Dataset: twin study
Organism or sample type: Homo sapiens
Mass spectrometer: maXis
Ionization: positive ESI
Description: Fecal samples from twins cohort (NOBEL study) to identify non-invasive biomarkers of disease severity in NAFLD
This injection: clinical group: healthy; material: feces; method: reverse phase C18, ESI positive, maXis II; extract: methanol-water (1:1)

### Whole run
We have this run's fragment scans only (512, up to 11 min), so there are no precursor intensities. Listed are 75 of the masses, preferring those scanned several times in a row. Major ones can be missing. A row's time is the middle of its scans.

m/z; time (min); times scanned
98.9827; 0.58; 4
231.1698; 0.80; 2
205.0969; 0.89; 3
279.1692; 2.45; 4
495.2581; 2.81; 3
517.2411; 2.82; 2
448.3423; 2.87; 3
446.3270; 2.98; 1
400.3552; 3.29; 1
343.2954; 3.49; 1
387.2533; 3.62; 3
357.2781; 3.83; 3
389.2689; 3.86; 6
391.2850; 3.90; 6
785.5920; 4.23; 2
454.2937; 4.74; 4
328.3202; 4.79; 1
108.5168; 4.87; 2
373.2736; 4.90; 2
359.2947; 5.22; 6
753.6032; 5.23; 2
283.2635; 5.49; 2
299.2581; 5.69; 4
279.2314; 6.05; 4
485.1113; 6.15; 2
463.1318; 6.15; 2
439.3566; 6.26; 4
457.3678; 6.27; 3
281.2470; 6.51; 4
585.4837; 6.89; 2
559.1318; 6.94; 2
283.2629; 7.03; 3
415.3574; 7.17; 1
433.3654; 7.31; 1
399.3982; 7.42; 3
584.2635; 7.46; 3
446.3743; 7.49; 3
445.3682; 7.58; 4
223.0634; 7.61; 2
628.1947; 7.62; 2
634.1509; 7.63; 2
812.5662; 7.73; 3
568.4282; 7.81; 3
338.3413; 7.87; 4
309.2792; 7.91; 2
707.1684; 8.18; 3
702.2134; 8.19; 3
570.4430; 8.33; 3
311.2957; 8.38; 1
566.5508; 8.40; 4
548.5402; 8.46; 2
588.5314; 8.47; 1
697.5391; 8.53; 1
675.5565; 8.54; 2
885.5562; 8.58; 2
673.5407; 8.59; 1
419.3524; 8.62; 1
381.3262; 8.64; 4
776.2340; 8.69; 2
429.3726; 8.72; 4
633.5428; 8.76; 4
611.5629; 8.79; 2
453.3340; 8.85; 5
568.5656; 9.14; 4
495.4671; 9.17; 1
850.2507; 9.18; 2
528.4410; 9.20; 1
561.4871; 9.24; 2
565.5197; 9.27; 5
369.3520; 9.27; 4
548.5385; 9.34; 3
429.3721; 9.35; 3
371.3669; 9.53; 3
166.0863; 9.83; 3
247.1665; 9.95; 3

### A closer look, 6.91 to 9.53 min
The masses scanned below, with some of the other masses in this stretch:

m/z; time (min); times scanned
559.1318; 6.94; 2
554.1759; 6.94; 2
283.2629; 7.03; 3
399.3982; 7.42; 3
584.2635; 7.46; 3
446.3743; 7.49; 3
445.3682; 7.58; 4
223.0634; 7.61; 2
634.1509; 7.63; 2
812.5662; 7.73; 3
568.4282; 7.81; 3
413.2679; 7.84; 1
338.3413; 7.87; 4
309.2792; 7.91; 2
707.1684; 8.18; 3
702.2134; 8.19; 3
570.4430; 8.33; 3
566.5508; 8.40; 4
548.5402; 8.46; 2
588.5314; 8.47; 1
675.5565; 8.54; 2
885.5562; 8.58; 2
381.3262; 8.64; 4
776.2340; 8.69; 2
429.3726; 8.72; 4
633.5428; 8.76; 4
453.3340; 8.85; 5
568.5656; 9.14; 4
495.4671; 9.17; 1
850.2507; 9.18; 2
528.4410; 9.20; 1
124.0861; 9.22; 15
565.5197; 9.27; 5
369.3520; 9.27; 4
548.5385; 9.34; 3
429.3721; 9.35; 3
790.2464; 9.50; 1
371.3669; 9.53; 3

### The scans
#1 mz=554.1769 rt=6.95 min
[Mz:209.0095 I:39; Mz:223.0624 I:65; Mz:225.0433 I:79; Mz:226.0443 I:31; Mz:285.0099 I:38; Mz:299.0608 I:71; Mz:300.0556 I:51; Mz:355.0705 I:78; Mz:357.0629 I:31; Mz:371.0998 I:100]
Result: Reads as siloxane background ion.

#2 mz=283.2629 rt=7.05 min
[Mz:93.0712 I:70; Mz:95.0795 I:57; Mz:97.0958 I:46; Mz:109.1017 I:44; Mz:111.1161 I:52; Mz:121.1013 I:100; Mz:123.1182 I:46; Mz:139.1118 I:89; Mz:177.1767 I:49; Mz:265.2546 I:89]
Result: Fragment formulas: 139.1118 C9H15O+, 121.1013 C9H13+. Ion C18H35O2+, likely [M+H]+ of C18H34O2; structure open.

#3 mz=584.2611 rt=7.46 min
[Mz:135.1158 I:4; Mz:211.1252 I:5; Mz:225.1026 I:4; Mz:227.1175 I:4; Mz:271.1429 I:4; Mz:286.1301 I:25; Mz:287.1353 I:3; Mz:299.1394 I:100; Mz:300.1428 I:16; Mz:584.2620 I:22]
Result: Best ion formula, uncertain: C30H39ClN5O5+. A better scan would help confirm this.

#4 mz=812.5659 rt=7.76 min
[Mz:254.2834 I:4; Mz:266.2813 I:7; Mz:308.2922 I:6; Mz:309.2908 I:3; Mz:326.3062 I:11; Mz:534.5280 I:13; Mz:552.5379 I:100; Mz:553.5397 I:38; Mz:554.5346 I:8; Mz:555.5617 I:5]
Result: Fragment formulas: 326.3062 C20H40NO2+, 308.2922 C20H38NO+. Ion C41H83NO12P+, likely [M+H]+ of C41H82NO12P; structure open.

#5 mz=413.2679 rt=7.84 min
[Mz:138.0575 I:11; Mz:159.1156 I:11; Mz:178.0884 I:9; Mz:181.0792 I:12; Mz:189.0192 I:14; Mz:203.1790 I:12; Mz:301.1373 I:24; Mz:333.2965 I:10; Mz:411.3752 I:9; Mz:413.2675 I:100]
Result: Small ions: 159.1156 C12H15+.

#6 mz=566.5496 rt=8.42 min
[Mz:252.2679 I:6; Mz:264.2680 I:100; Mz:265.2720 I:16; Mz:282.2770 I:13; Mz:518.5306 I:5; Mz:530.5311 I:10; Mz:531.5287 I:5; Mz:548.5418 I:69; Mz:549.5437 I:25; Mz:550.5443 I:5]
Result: Assigned product ions: 530.5311 C36H68NO+, 518.5306 C35H68NO+, 282.2770 C18H36NO+, 264.2680 C18H34N+, 252.2679 C17H34N+. Fragments are those of a ceramide. Mass fits Cer 18:1;O2/18:0, C36H71NO3, as [M+H]+.

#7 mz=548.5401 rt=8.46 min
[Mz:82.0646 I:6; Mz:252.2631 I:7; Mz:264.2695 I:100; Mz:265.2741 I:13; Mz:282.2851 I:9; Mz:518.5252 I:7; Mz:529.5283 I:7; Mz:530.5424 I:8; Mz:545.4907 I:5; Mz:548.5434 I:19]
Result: Comes out with scan 6, and the two masses fit one molecule, C36H71NO3, as [M+H]+ there and [M+H-H2O]+ here. So this ion is probably C36H70NO2+.

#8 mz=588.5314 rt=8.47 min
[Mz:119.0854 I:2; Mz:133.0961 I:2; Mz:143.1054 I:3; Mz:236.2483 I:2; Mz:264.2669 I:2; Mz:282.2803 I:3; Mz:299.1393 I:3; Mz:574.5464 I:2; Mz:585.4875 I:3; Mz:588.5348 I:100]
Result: Elutes with scan 6, and together they fit one molecule, C36H71NO3, as [M+H]+ there and [M+Na]+ here. That would make the ion C36H71NNaO3+.

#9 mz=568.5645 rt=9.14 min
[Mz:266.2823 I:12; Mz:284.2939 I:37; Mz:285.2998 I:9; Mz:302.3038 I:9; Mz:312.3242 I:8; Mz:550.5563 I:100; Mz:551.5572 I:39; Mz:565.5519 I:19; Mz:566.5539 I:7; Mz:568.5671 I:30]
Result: Assigned ions: 550.5563 C36H72NO2+, 312.3242 C20H42NO+, 302.3038 C18H40NO2+, 284.2939 C18H38NO+, 266.2823 C18H36N+. Probably Cer 36:0;O2, C36H73NO3, as [M+H]+.

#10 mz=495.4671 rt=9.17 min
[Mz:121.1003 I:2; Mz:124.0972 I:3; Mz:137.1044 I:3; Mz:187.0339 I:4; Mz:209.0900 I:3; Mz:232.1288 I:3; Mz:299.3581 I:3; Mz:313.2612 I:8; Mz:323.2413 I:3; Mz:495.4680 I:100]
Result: Small ions: 121.1003 C9H13+.

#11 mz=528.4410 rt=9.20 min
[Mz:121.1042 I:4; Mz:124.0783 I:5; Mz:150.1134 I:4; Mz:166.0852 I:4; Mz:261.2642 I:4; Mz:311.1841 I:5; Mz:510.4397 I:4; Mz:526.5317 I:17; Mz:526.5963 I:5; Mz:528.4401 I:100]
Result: No annotation.

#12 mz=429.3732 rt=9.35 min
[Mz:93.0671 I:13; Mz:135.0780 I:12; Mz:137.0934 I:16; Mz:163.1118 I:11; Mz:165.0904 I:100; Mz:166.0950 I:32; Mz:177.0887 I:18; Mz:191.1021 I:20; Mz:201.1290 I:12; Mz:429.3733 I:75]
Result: Fragment formulas: 165.0904 C10H13O2+, 163.1118 C11H15O+. The ion is C29H49O2+.

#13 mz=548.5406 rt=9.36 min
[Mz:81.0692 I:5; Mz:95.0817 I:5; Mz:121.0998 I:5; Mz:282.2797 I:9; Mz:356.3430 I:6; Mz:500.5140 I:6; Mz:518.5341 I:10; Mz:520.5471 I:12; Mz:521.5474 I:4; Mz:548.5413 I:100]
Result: Best ion formula, uncertain: C36H70NO2+.

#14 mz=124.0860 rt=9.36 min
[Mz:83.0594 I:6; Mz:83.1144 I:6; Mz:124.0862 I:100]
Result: The ion is C6H10N3+. A better scan would help confirm this.

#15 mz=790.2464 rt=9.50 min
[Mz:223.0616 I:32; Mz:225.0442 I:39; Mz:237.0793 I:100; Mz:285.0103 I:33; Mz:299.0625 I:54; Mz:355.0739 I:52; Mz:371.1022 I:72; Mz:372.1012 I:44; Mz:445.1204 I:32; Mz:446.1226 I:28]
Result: Reads as siloxane background ion.

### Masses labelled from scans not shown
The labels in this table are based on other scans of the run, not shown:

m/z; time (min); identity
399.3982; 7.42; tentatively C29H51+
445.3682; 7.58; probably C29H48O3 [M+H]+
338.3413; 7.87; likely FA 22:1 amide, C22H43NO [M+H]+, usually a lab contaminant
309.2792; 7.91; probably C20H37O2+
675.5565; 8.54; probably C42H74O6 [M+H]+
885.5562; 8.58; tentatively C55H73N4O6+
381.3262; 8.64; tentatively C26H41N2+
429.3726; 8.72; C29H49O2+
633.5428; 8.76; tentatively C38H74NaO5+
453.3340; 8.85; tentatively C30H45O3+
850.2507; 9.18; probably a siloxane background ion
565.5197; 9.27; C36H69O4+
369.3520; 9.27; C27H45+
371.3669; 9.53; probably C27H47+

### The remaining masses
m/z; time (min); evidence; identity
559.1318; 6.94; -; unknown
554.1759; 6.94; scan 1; probably a siloxane background ion
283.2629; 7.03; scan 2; probably C18H34O2 [M+H]+
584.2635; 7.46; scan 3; tentatively C30H39ClN5O5+
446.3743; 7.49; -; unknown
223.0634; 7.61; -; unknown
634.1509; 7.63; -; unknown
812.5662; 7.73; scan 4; probably C41H82NO12P [M+H]+
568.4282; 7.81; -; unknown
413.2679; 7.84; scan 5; unknown
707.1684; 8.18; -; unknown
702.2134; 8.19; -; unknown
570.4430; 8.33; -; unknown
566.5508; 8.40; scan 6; Cer 18:1;O2/18:0, C36H71NO3 [M+H]+
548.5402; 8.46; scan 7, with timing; probably [M+H-H2O]+ of the molecule that gives 566.5508 (Cer 18:1;O2/18:0)
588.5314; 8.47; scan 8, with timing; probably [M+Na]+ of the molecule that gives 566.5508 (Cer 18:1;O2/18:0)
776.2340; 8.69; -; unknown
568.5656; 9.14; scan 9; likely Cer 36:0;O2, C36H73NO3 [M+H]+
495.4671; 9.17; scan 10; unknown
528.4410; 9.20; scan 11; unknown
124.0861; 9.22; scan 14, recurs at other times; probably C6H10N3+ (perhaps background, or a peak's tail)
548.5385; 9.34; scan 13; tentatively C36H70NO2+
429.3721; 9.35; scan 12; probably C29H49O2+
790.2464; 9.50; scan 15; probably a siloxane background ion

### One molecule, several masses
- At 8.40 min, 3 masses probably come from one molecule, Cer 18:1;O2/18:0 (C36H71NO3): 566.5508 [M+H]+, 588.5314 [M+Na]+ and 548.5402 [M+H-H2O]+.